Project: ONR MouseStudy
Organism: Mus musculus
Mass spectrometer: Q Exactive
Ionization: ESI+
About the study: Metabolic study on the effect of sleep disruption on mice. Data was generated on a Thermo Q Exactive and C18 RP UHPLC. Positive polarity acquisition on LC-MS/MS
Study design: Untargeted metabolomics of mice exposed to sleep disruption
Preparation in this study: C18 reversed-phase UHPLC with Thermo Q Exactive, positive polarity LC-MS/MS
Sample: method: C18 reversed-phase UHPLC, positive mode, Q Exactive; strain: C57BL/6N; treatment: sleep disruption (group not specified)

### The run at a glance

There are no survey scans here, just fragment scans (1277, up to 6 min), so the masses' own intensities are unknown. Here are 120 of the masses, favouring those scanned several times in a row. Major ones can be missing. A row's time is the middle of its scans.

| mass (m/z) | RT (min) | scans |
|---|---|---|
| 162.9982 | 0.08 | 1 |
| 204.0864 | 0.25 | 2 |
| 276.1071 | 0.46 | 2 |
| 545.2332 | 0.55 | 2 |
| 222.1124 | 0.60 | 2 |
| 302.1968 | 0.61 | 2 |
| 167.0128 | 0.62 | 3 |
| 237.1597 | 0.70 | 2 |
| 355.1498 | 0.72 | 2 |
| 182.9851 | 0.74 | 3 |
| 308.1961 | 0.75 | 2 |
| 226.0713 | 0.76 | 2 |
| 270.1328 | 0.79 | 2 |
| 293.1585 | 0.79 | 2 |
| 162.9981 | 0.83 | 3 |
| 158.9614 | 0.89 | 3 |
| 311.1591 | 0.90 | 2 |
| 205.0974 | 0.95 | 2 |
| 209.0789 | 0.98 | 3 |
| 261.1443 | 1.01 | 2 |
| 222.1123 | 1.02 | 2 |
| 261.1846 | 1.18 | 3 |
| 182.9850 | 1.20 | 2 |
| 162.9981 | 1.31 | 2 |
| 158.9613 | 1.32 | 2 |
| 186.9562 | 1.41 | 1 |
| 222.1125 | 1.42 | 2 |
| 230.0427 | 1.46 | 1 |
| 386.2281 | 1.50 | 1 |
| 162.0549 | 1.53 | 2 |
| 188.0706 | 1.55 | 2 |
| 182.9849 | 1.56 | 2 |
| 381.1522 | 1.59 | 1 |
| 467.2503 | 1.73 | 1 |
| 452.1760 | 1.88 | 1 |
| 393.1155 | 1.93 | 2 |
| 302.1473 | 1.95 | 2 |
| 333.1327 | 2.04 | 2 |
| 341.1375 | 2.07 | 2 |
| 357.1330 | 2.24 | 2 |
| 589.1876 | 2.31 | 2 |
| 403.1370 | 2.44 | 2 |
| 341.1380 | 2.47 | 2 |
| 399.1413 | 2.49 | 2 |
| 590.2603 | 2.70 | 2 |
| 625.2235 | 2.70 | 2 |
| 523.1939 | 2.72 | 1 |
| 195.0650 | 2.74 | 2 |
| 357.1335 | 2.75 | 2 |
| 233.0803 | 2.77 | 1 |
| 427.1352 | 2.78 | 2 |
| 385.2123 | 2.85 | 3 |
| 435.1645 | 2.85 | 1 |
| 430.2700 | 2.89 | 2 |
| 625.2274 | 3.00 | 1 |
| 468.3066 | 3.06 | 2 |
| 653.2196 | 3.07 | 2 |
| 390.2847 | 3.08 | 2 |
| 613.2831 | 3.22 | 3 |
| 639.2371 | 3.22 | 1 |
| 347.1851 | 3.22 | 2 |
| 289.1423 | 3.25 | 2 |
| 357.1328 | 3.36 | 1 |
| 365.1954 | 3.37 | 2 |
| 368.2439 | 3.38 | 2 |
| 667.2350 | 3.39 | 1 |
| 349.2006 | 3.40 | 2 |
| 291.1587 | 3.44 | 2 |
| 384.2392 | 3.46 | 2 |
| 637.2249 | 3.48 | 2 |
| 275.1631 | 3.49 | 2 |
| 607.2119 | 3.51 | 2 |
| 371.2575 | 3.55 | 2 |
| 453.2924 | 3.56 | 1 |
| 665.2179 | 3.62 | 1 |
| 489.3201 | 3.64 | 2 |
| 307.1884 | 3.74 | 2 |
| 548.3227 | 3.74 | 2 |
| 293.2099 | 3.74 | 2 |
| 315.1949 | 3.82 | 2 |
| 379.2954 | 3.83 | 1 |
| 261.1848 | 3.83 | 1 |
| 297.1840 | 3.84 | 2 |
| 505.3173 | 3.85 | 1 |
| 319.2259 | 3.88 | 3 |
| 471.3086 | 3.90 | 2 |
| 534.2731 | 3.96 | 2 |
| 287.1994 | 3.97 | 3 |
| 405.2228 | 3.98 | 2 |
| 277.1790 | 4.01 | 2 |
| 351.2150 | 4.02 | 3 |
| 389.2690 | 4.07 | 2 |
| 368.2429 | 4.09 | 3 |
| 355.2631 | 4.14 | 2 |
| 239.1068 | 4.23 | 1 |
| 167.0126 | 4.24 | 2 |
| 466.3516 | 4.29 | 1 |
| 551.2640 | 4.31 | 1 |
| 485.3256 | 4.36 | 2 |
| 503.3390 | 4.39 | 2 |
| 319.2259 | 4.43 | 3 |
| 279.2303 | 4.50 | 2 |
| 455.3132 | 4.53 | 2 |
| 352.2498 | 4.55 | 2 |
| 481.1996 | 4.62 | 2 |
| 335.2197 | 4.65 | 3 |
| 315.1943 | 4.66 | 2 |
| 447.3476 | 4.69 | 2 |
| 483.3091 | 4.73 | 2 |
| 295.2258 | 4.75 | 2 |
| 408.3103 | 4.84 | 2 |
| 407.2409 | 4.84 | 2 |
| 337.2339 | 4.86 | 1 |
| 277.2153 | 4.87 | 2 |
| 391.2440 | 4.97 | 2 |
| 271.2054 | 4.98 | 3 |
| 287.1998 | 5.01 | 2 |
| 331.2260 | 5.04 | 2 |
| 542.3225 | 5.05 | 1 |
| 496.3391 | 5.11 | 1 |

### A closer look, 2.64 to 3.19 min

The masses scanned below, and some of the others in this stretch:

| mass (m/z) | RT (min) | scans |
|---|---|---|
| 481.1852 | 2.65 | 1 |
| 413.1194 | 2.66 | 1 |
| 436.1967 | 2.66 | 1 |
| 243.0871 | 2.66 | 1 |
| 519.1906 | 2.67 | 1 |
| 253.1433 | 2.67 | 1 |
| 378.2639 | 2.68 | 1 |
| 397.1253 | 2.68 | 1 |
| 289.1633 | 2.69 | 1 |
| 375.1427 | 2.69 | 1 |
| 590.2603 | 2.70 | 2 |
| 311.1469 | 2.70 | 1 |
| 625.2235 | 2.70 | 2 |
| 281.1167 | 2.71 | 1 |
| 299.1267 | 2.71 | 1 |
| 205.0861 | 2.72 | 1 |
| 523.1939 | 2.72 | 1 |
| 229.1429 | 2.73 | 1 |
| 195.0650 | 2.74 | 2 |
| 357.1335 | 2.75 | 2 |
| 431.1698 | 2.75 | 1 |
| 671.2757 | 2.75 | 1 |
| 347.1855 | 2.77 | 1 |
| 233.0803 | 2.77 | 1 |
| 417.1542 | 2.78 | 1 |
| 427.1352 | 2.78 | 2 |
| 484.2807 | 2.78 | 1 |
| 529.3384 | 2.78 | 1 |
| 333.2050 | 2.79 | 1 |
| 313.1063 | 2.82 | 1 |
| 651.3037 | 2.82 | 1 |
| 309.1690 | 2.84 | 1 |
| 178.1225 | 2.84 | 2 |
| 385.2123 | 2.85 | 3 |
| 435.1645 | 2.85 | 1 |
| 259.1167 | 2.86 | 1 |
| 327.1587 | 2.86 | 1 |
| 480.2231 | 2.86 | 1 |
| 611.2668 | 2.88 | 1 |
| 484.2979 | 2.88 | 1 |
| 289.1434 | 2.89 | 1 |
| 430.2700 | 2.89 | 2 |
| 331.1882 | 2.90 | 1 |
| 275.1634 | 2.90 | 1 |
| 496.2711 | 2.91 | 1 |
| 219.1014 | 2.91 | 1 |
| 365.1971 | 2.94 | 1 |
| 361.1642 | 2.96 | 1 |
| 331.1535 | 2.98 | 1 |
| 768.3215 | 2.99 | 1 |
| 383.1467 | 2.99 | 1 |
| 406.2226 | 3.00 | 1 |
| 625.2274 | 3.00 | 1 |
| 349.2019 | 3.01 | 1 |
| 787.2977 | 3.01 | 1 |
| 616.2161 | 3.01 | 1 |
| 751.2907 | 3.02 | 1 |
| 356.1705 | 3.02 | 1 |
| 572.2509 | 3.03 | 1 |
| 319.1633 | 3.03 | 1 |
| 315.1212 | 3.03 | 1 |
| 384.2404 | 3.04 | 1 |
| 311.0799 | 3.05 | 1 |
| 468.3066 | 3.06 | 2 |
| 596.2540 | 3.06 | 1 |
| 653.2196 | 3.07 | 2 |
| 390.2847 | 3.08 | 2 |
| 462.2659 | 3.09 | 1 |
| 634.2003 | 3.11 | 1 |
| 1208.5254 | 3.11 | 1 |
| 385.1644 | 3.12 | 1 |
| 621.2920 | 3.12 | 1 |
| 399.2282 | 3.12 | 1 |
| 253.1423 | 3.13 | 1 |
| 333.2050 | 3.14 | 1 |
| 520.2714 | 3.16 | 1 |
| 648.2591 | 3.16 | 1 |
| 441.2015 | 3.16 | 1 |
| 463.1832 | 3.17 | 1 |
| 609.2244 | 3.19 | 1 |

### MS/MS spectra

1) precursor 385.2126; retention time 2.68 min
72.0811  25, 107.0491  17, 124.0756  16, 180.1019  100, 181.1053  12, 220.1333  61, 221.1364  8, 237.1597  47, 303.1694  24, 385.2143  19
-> The ion is C22H29N2O4+. (p = 0.98).
Peak assignments: 385.2143 C22H29N2O4+ precursor | 303.1694 C17H23N2O3+ (loss of C5H6O) | 237.1597 C13H21N2O2+ | 220.1333 C13H18NO2+ | 180.1019 C10H14NO2+ | 124.0756 C7H10NO+ | 107.0491 C7H7O+ | 72.0811 C4H10N+

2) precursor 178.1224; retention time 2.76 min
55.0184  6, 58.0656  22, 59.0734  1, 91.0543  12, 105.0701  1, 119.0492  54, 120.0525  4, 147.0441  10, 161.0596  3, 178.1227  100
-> The ion is C11H16NO+. (p = 1.00).
Possible structures for C11H16NO [M]+ (probability): (2-formylphenyl)methyl-trimethylazanium, C[N+](C)(C)Cc1ccccc1C=O: 0.16 | trimethyl(phenacyl)azanium, C[N+](C)(C)CC(=O)c1ccccc1: 0.09 | (3-formylphenyl)methyl-trimethylazanium, C[N+](C)(C)Cc1cccc(C=O)c1: 0.06 | other: 0.69
Peak assignments: 178.1227 C11H16NO+ precursor | 119.0492 C8H7O+ (loss of C3H9N) | 91.0543 C7H7+ (loss of C4H9NO) | 58.0656 C3H8N+ | 55.0184 C3H3O+

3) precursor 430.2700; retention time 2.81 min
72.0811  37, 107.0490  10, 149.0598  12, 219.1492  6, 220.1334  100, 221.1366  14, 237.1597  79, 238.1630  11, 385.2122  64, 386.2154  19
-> Ranked ion formulas (unconfirmed): C24H36N3O4+, score 0.23. Precursor loses C2H7N to 385.2122. Small ions: 72.0811 C4H10N+.

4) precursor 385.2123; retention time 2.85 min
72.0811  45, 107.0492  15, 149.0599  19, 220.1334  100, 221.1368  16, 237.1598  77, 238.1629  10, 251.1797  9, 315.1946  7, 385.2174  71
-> Ranked ion formulas (unconfirmed): C22H29N2O4+, score 0.41. Small ions: 72.0811 C4H10N+.

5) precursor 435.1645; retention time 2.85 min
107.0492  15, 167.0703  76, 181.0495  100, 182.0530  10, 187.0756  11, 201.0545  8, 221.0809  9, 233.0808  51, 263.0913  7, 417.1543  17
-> Ion C22H27O9+, likely [M+H]+ of C22H26O9; structure open. (p = 0.99). Likely class: Furanoid lignans.
Possible structures for C22H26O9 [M+H]+ (probability): Ciwujiatone, COc1cc(C(=O)C2COC(c3cc(OC)c(O)c(OC)c3)C2CO)cc(OC)c1O: 0.45 | COc1cc(C2OCC3C2COC3(O)c2cc(OC)c(O)c(OC)c2)cc(OC)c1O (in silico): 0.03 | other: 0.52
Peak assignments: 417.1543 C22H25O8+ (loss of H2O) | 263.0913 C14H15O5+ | 233.0808 C13H13O4+ | 221.0809 C12H13O4+ | 201.0545 C12H9O3+ | 187.0756 C12H11O2+ | 181.0495 C9H9O4+ | 167.0703 C9H11O3+ | 107.0492 C7H7O+

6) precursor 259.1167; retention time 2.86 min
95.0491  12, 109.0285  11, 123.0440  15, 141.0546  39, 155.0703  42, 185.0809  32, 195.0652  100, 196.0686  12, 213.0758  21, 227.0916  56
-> Ion C12H19O6+, likely [M+H]+ of C12H18O6; structure open. (p = 0.97).
Peak assignments: 227.0916 C11H15O5+ (loss of CH4O) | 213.0758 C10H13O5+ (loss of C2H6O) | 195.0652 C10H11O4+ | 185.0809 C9H13O4+ (loss of C3H6O2) | 155.0703 C8H11O3+ | 141.0546 C7H9O3+ | 123.0440 C7H7O2+ | 109.0285 C6H5O2+ | 95.0491 C6H7O+

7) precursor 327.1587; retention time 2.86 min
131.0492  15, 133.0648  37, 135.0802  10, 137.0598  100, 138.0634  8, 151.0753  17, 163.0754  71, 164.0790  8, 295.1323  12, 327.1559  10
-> The ion is C20H23O4+. (p = 1.00).
Peak assignments: 327.1559 C20H23O4+ precursor | 295.1323 C19H19O3+ (loss of CH4O) | 163.0754 C10H11O2+ | 151.0753 C9H11O2+ | 137.0598 C8H9O2+ | 135.0802 C9H11O+ | 133.0648 C9H9O+ | 131.0492 C9H7O+

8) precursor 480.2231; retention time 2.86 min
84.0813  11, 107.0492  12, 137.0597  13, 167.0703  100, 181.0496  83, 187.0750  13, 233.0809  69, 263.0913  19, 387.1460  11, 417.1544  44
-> Ion C24H34NO9+, likely [M+NH4]+ of C24H30O9; structure open. (p = 0.82).
Peak assignments: 417.1544 C22H25O8+ | 387.1460 C21H23O7+ | 263.0913 C14H15O5+ | 233.0809 C13H13O4+ | 187.0750 C12H11O2+ | 181.0496 C9H9O4+ | 167.0703 C9H11O3+ | 137.0597 C8H9O2+ | 107.0492 C7H7O+

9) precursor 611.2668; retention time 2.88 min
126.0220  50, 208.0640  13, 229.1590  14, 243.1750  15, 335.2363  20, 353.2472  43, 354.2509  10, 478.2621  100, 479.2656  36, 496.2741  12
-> Ion C26H47N2O10S2+, likely [M+NH4]+ of C26H43NO10S2; structure open. (p = 0.96). Likely class: Steroids and steroid derivatives.
Possible structures for C26H43NO10S2 [M+NH4]+ (probability): Taurocholenate sulfate, CC(C=CC(=O)NCCS(=O)(=O)O)C1CCC2C3C(O)CC4CC(OS(=O)(=O)O)CCC4(C)C3CC(O)C12C: 0.10 | CC(CCC(=O)NCCS(=O)(=O)O)C1CCC2C3C(OS(=O)(=O)O)CC4CC(=O)CCC4(C)C3CC(O)C12C (in silico): 0.07 | CC(CCC(=O)NCCS(=O)(=O)O)C1CCC2C3C(O)CC4CC(=O)CCC4(C)C3CC(OS(=O)(=O)O)C12C (in silico): 0.04 | other: 0.79
Peak assignments: 496.2741 C23H46NO6S2+ | 243.1750 C17H23O+ | 229.1590 C16H21O+ | 208.0640 C7H14NO4S+ | 126.0220 C2H8NO3S+

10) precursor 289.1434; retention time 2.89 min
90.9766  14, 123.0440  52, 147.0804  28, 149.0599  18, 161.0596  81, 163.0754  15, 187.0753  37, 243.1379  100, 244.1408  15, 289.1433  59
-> Ion C17H21O4+, likely [M+H]+ of C17H20O4; structure open. (p = 0.80).
Peak assignments: 289.1433 C17H21O4+ precursor | 243.1379 C16H19O2+ (loss of CH2O2) | 187.0753 C12H11O2+ | 163.0754 C10H11O2+ | 161.0596 C10H9O2+ | 149.0599 C9H9O2+ | 147.0804 C10H11O+ | 123.0440 C7H7O2+

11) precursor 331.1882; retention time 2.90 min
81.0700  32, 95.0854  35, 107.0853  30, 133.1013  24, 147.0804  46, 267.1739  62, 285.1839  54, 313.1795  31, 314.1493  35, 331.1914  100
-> The ion is C20H27O4+. (p = 1.00).
Peak assignments: 331.1914 C20H27O4+ precursor | 313.1795 C20H25O3+ (loss of H2O) | 285.1839 C19H25O2+ (loss of CH2O2) | 267.1739 C19H23O+ (loss of CH2O2 + H2O) | 147.0804 C10H11O+ | 133.1013 C10H13+ | 107.0853 C8H11+ | 95.0854 C7H11+ | 81.0700 C6H9+

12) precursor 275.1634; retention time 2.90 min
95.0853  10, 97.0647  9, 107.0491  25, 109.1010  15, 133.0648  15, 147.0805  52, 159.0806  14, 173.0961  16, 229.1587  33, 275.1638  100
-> Ion C17H23O3+, likely [M+H]+ of C17H22O3; structure open. (p = 0.97). Likely class: Prenol lipids.
Possible structures for C17H22O3 [M+H]+ (probability): Podocarpic acid, CC1(C(=O)O)CCCC2(C)c3cc(O)ccc3CCC12: 0.37 | 13-Hydroxy-8,11,13-podocarpatrien-18-oic acid, CC1(C(=O)O)CCCC2(C)c3ccc(O)cc3CCC12: 0.09 | CC12CCC(=O)C=C1CCC1C2=CCCC1(C)C(=O)O: 0.07 | other: 0.47
Peak assignments: 275.1638 C17H23O3+ precursor | 229.1587 C16H21O+ (loss of CH2O2) | 173.0961 C12H13O+ | 159.0806 C11H11O+ | 147.0805 C10H11O+ | 133.0648 C9H9O+ | 109.1010 C8H13+ | 107.0491 C7H7O+ | 97.0647 C6H9O+ | 95.0853 C7H11+

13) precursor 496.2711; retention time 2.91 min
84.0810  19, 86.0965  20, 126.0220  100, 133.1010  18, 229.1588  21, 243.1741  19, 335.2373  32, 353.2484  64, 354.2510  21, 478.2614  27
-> Ion C26H42NO6S+, likely [M+H]+ of C26H41NO6S; structure open. (p = 0.77). Likely class: Steroids and steroid derivatives.
Possible structures for C26H41NO6S [M+H]+ (probability): CC(CCC(=O)NCCS(=O)(=O)O)C1CCC2C3CCC4CC(=O)CCC4(C)C3=CC(O)C12C (in silico): 0.12 | CC(CCC(=O)NCCS(=O)(=O)O)C1CCC2C3CC(O)C4=CC(=O)CCC4(C)C3CCC12C (in silico): 0.04 | other: 0.84
Peak assignments: 478.2614 C26H40NO5S+ (loss of H2O) | 335.2373 C24H31O+ | 243.1741 C17H23O+ | 229.1588 C16H21O+ | 133.1010 C10H13+ | 126.0220 C2H8NO3S+ | 86.0965 C5H12N+ | 84.0810 C5H10N+

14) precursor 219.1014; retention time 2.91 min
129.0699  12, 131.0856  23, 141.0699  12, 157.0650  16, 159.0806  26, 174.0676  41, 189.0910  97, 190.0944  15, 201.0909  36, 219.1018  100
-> The ion is C13H15O3+. (p = 1.00).
Peak assignments: 219.1018 C13H15O3+ precursor | 201.0909 C13H13O2+ (loss of H2O) | 189.0910 C12H13O2+ (loss of CH2O) | 174.0676 C11H10O2+• | 159.0806 C11H11O+ (loss of C2H4O2) | 157.0650 C11H9O+ (loss of C2H6O2) | 141.0699 C11H9+ (loss of C2H6O3) | 131.0856 C10H11+ (loss of C3H4O3) | 129.0699 C10H9+ (loss of C3H6O3)

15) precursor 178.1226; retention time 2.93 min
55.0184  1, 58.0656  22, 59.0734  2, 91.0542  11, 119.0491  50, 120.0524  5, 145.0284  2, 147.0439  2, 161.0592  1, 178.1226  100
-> The ion is C11H16NO+. (p = 1.00). Likely class: Benzene and substituted derivatives.
Possible structures for C11H16NO [M]+ (probability): (3-formylphenyl)methyl-trimethylazanium, C[N+](C)(C)Cc1cccc(C=O)c1: 0.34 | (2-formylphenyl)methyl-trimethylazanium, C[N+](C)(C)Cc1ccccc1C=O: 0.27 | trimethyl(phenacyl)azanium, C[N+](C)(C)CC(=O)c1ccccc1: 0.16 | (4-formylphenyl)methyl-trimethylazanium, C[N+](C)(C)Cc1ccc(C=O)cc1: 0.04 | other: 0.19
Peak assignments: 178.1226 C11H16NO+ precursor | 119.0491 C8H7O+ (loss of C3H9N) | 91.0542 C7H7+ (loss of C4H9NO) | 58.0656 C3H8N+

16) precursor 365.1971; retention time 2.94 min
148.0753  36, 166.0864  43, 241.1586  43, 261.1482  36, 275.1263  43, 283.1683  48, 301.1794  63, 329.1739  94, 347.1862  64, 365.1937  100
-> Precursor loses H2O to 347.1862.

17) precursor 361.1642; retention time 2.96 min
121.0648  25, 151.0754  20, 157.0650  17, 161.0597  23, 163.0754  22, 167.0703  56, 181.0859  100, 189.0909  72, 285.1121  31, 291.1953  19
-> The ion is C20H25O6+. (p = 1.00).
Peak assignments: 285.1121 C17H17O4+ (loss of C3H8O2) | 189.0909 C12H13O2+ | 181.0859 C10H13O3+ | 167.0703 C9H11O3+ | 163.0754 C10H11O2+ | 161.0597 C10H9O2+ | 157.0650 C11H9O+ | 151.0754 C9H11O2+ | 121.0648 C8H9O+

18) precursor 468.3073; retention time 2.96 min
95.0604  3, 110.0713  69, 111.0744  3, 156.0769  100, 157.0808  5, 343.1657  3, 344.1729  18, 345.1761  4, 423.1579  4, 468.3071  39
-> Ion C24H42N3O6+, likely [M+H]+ of C24H41N3O6; structure open. (p = 0.94). Likely class: Carboxylic acids and derivatives.
Peak assignments: 468.3071 C24H42N3O6+ precursor | 156.0769 C6H10N3O2+ | 110.0713 C5H8N3+

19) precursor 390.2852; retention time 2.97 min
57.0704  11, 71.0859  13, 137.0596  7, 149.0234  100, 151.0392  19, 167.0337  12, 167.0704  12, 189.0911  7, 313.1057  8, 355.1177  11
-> Ion C20H40NO6+, likely [M+NH4]+ of C20H36O6; structure open. A better scan would help confirm this. (p = 0.71).
Peak assignments: 189.0911 C12H13O2+ | 167.0704 C9H11O3+ | 167.0337 C8H7O4+ | 151.0392 C8H7O3+ | 149.0234 C8H5O3+ | 137.0596 C8H9O2+ | 71.0859 C5H11+ | 57.0704 C4H9+

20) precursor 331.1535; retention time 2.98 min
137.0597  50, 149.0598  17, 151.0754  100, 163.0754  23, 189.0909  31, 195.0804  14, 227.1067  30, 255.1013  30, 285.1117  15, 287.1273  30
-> The ion is C19H23O5+. (p = 1.00).
Peak assignments: 287.1273 C17H19O4+ (loss of C2H4O) | 285.1117 C17H17O4+ (loss of C2H6O) | 255.1013 C16H15O3+ (loss of C3H8O2) | 227.1067 C15H15O2+ | 195.0804 C14H11O+ | 189.0909 C12H13O2+ | 163.0754 C10H11O2+ | 151.0754 C9H11O2+ | 149.0598 C9H9O2+ | 137.0597 C8H9O2+

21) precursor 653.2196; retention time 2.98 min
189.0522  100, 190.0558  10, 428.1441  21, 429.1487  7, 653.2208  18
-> Ion C32H38NaO13+, likely [M+Na]+ of C32H38O13; structure open. (p = 0.91). Likely class: Furanoid lignans. This ion alone may not settle the call.
Peak assignments: 653.2208 C32H38NaO13+ precursor | 189.0522 C9H10NaO3+

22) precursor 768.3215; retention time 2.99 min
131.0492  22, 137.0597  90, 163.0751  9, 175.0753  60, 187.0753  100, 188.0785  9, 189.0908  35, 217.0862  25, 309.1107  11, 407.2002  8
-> Tentatively COc1cc(CC2(O)COC(c3cc(OC)c(O)c(-c4cc(CC5(O)COC(c6ccc(O)c(OC)c6)C5CO)cc(OC)c4O)c3)C2CO)ccc1O or a related isomer (C40H46O14, [M+NH4]+). (p = 0.51).
Peak assignments: 407.2002 C29H27O2+ | 309.1107 C19H17O4+ | 217.0862 C13H13O3+ | 189.0908 C12H13O2+ | 187.0753 C12H11O2+ | 175.0753 C11H11O2+ | 163.0751 C10H11O2+ | 137.0597 C8H9O2+ | 131.0492 C9H7O+

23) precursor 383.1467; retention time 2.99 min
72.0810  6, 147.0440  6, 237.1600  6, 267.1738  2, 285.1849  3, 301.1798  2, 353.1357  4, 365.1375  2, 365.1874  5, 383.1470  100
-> Tentative composition C20H24NaO6+. (p = 0.66).
Peak assignments: 383.1470 C20H24NaO6+ precursor | 365.1375 C20H22NaO5+ (loss of H2O) | 353.1357 C19H22NaO5+ (loss of CH2O) | 147.0440 C9H7O2+

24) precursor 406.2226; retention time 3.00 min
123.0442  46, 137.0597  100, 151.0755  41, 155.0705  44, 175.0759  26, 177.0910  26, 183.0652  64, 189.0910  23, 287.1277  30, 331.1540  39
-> Ion C22H32NO6+, likely [M+NH4]+ of C22H28O6; structure open. (p = 0.95).
Peak assignments: 331.1540 C19H23O5+ (loss of C3H9NO) | 287.1277 C17H19O4+ | 189.0910 C12H13O2+ | 183.0652 C9H11O4+ | 177.0910 C11H13O2+ | 175.0759 C11H11O2+ | 155.0705 C8H11O3+ | 151.0755 C9H11O2+ | 137.0597 C8H9O2+ | 123.0442 C7H7O2+

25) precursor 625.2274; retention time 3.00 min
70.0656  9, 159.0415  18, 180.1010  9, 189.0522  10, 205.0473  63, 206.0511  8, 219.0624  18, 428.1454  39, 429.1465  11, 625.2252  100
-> Small ions: 70.0656 C4H8N+.

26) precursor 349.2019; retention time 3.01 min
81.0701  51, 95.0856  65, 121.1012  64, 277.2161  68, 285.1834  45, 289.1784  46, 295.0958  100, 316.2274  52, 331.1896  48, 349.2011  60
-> Ion C20H29O5+, likely [M+H]+ of C20H28O5; structure open. (p = 0.77).
Peak assignments: 349.2011 C20H29O5+ precursor | 331.1896 C20H27O4+ (loss of H2O) | 289.1784 C18H25O3+ (loss of C2H4O2) | 285.1834 C19H25O2+ (loss of CH2O2 + H2O) | 277.2161 C18H29O2+ (loss of C2O3) | 121.1012 C9H13+ | 95.0856 C7H11+ | 81.0701 C6H9+

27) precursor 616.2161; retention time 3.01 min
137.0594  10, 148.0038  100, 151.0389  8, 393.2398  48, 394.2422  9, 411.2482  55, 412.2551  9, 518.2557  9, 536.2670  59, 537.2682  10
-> Ion C26H43NNaO10S2+, likely [M+Na]+ of C26H43NO10S2; structure open. (p = 0.96). Likely class: Steroids and steroid derivatives.
Possible structures for C26H43NO10S2 [M+Na]+ (probability): CC(CCC(=O)NCCS(=O)(=O)O)C1CCC2C3C(=O)CC4CC(OS(=O)(=O)O)CCC4(C)C3CC(O)C12C (in silico): 0.07 | CC(CCC(=O)NCCS(=O)(=O)O)C1CCC2C3C(OS(=O)(=O)O)CC4CC(=O)CCC4(C)C3CC(O)C12C (in silico): 0.04 | other: 0.89
Peak assignments: 536.2670 C26H43NNaO7S+ (loss of SO3) | 518.2557 C26H41NNaO6S+ (loss of H2O4S) | 412.2551 C18H38NO9+ | 411.2482 C24H36NaO4+ | 151.0389 C8H7O3+ | 137.0594 C8H9O2+

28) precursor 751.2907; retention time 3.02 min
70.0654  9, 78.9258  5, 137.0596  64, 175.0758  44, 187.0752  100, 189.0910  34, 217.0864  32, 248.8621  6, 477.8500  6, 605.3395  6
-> Appears at about the same time as scan 22, and the two masses fit one molecule, C40H46O14, as [M+NH4]+ there and [M+H]+ here. Going by this scan only: Small ions: 70.0654 C4H8N+.

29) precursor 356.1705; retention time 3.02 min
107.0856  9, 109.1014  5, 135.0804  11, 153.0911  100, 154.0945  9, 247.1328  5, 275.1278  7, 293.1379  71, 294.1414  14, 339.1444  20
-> Ion C17H26NO7+, likely [M+NH4]+ of C17H22O7; structure open. (p = 0.98).
Peak assignments: 339.1444 C17H23O7+ (loss of NH3) | 293.1379 C16H21O5+ (loss of CH5NO2) | 275.1278 C16H19O4+ | 247.1328 C15H19O3+ | 153.0911 C9H13O2+ | 135.0804 C9H11O+ | 109.1014 C8H13+ | 107.0856 C8H11+

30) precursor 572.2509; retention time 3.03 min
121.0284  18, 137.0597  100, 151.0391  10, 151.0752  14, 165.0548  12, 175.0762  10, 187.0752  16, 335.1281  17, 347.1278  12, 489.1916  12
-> Ion C30H38NO10+, likely [M+NH4]+ of C30H34O10; structure open. (p = 0.95).
Peak assignments: 489.1916 C29H29O7+ | 347.1278 C22H19O4+ | 335.1281 C21H19O4+ | 187.0752 C12H11O2+ | 175.0762 C11H11O2+ | 165.0548 C9H9O3+ | 151.0752 C9H11O2+ | 151.0391 C8H7O3+ | 137.0597 C8H9O2+ | 121.0284 C7H5O2+

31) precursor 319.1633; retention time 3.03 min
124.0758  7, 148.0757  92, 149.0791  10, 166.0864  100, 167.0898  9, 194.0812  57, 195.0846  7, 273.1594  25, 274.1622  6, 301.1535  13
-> Ion C17H23N2O4+, likely [M+H]+ of C17H22N2O4; structure open. (p = 0.95).
Peak assignments: 301.1535 C17H21N2O3+ (loss of H2O) | 273.1594 C16H21N2O2+ (loss of CH2O2) | 194.0812 C10H12NO3+ | 166.0864 C9H12NO2+ | 148.0757 C9H10NO+ | 124.0758 C7H10NO+

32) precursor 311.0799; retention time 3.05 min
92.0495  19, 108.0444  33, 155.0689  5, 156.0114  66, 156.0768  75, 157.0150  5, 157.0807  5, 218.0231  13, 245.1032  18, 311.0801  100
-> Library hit: Sulfadimethoxine; C12H14N4O4S; [M+H]+; COc1cc(NS(=O)(=O)c2ccc(N)cc2)nc(OC)n1. Ambiguous: Sulfadoxine (COc1ncnc(NS(=O)(=O)c2ccc(N)cc2)c1OC) fits too. Class: Benzenoids / Benzene and substituted derivatives.
Peak assignments: 311.0801 C12H15N4O4S+ precursor | 245.1032 C12H13N4O2+ (loss of H2O2S) | 218.0231 C6H8N3O4S+ (loss of C6H7N) | 156.0768 C6H10N3O2+ | 156.0114 C6H6NO2S+ | 108.0444 C6H6NO+ | 92.0495 C6H6N+

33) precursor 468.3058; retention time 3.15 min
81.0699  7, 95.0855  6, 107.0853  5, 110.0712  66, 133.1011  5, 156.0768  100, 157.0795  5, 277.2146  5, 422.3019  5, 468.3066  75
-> Ion C24H42N3O6+, likely [M+H]+ of C24H41N3O6; structure open. (p = 0.92).
Peak assignments: 468.3066 C24H42N3O6+ precursor | 422.3019 C23H40N3O4+ (loss of CH2O2) | 156.0768 C6H10N3O2+ | 133.1011 C10H13+ | 110.0712 C5H8N3+ | 107.0853 C8H11+ | 95.0855 C7H11+ | 81.0699 C6H9+

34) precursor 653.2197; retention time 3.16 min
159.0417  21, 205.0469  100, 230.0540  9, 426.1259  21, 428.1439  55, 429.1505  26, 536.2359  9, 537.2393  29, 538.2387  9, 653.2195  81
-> Tentative composition C32H38NaO13+. (p = 0.84). Likely class: Furanoid lignans.
Peak assignments: 653.2195 C32H38NaO13+ precursor | 429.1505 C21H26NaO8+ | 426.1259 C21H23NaO8+• | 205.0469 C9H10NaO4+ | 159.0417 C8H8NaO2+

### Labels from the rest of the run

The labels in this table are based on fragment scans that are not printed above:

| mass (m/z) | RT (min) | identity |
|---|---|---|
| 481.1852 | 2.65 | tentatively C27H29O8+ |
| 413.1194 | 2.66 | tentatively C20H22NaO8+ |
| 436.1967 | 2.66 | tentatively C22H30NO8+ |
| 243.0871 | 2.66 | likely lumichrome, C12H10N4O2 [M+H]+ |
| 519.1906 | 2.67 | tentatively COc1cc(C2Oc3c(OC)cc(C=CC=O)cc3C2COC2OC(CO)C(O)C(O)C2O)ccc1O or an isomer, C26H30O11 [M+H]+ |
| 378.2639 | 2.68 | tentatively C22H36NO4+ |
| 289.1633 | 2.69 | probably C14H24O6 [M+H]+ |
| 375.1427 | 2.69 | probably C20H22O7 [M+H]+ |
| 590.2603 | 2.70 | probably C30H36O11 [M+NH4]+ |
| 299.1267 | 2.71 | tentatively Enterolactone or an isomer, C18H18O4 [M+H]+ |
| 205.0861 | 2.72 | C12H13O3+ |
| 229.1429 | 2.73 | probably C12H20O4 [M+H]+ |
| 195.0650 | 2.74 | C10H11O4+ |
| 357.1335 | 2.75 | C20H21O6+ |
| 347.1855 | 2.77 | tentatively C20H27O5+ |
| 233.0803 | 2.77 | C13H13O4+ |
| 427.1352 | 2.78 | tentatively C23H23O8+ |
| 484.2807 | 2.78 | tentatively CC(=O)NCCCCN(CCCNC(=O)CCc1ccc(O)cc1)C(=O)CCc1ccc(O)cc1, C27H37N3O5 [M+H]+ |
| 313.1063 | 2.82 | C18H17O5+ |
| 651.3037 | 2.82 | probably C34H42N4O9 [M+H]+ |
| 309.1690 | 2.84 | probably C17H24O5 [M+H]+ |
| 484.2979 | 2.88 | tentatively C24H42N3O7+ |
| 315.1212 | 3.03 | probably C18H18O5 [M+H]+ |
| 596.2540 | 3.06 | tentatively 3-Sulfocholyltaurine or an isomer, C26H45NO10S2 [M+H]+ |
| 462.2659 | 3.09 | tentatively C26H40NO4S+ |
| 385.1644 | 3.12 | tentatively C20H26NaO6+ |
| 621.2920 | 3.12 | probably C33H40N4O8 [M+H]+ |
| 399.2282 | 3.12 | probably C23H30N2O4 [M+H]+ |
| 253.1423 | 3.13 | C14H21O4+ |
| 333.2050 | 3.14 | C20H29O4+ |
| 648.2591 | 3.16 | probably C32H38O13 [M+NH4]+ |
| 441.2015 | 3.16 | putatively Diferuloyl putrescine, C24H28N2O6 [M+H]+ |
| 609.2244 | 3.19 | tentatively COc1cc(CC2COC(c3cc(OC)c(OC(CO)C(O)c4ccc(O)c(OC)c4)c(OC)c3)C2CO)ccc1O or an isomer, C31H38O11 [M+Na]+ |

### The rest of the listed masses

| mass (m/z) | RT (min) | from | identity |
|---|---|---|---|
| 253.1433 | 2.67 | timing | probably [M+H-2H2O]+ of the molecule that gives 289.1633 (C14H24O6) |
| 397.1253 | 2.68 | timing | probably [M+Na]+ of the molecule that gives 375.1427 (C20H22O7) |
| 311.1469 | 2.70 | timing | probably [M+Na]+ of the molecule that gives 289.1633 (C14H24O6) |
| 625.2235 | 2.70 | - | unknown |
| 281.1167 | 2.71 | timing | probably [M+H-H2O]+ of the molecule that gives 299.1267 (tentatively Enterolactone or an isomer) |
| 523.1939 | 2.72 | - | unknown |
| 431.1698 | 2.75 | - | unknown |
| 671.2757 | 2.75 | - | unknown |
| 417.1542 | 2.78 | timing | probably [M+H-H2O]+ of the molecule that gives 435.1645 (C22H26O9) |
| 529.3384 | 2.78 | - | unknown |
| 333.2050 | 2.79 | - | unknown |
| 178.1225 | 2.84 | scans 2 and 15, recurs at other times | C11H16NO+ (perhaps background, or a peak's tail) |
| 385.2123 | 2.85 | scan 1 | C22H29N2O4+ |
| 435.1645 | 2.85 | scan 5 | probably C22H26O9 [M+H]+ |
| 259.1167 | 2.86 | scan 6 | probably C12H18O6 [M+H]+ |
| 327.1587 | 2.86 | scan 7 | C20H23O4+ |
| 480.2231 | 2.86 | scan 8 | probably C24H30O9 [M+NH4]+ |
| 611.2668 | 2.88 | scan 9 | probably C26H43NO10S2 [M+NH4]+ |
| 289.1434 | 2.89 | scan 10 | probably C17H20O4 [M+H]+ |
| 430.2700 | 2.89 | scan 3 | unknown |
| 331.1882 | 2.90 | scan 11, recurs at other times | C20H27O4+ (perhaps background, or a peak's tail) |
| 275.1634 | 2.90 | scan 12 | probably C17H22O3 [M+H]+ |
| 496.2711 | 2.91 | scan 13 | probably C26H41NO6S [M+H]+ |
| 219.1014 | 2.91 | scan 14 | C13H15O3+ |
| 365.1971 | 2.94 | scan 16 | unknown |
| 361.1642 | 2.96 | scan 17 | C20H25O6+ |
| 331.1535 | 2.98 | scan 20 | C19H23O5+ |
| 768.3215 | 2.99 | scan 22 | tentatively COc1cc(CC2(O)COC(c3cc(OC)c(O)c(-c4cc(CC5(O)COC(c6ccc(O)c(OC)c6)C5CO)cc(OC)c4O)c3)C2CO)ccc1O or an isomer, C40H46O14 [M+NH4]+ |
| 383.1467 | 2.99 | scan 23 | tentatively C20H24NaO6+ |
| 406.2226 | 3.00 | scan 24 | probably C22H28O6 [M+NH4]+ |
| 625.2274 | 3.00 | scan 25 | unknown |
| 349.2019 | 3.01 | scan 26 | probably C20H28O5 [M+H]+ |
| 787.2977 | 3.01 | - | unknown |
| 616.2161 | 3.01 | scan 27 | probably C26H43NO10S2 [M+Na]+ |
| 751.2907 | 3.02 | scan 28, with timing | probably [M+H]+ of the molecule that gives 768.3215 (C40H46O14) |
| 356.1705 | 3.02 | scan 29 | probably C17H22O7 [M+NH4]+ |
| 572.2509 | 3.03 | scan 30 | probably C30H34O10 [M+NH4]+ |
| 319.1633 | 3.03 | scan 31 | probably C17H22N2O4 [M+H]+ |
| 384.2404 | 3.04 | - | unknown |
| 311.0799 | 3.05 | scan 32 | putatively Sulfadimethoxine or an isomer, C12H14N4O4S [M+H]+, often an added standard |
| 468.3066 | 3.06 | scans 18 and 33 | probably C24H41N3O6 [M+H]+ |
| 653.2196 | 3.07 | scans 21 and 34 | probably C32H38O13 [M+Na]+ |
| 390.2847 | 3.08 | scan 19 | probably C20H36O6 [M+NH4]+ |
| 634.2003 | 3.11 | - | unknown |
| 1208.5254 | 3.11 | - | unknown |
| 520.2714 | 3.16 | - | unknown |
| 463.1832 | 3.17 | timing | probably [M+Na]+ of the molecule that gives 441.2015 (putatively Diferuloyl putrescine) |

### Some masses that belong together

- At 2.69 min, 3 masses probably come from one molecule, C14H24O6: 289.1633 [M+H]+, 311.1469 [M+Na]+ and 253.1433 [M+H-2H2O]+.
- At 2.69 min, 2 masses probably come from one molecule, C20H22O7: 375.1427 [M+H]+ and 397.1253 [M+Na]+.
- At 2.71 min, 2 masses probably come from one molecule, tentatively Enterolactone or an isomer (C18H18O4): 299.1267 [M+H]+ and 281.1167 [M+H-H2O]+.
- At 2.85 min, 2 masses probably come from one molecule, C22H26O9: 435.1645 [M+H]+ and 417.1542 [M+H-H2O]+.
- At 2.99 min, 2 masses probably come from one molecule, tentatively COc1cc(CC2(O)COC(c3cc(OC)c(O)c(-c4cc(CC5(O)COC(c6ccc(O)c(OC)c6)C5CO)cc(OC)c4O)c3)C2CO)ccc1O or an isomer (C40H46O14): 768.3215 [M+NH4]+ and 751.2907 [M+H]+.
- At 3.16 min, 2 masses probably come from one molecule, putatively Diferuloyl putrescine (C24H28N2O6): 441.2015 [M+H]+ and 463.1832 [M+Na]+.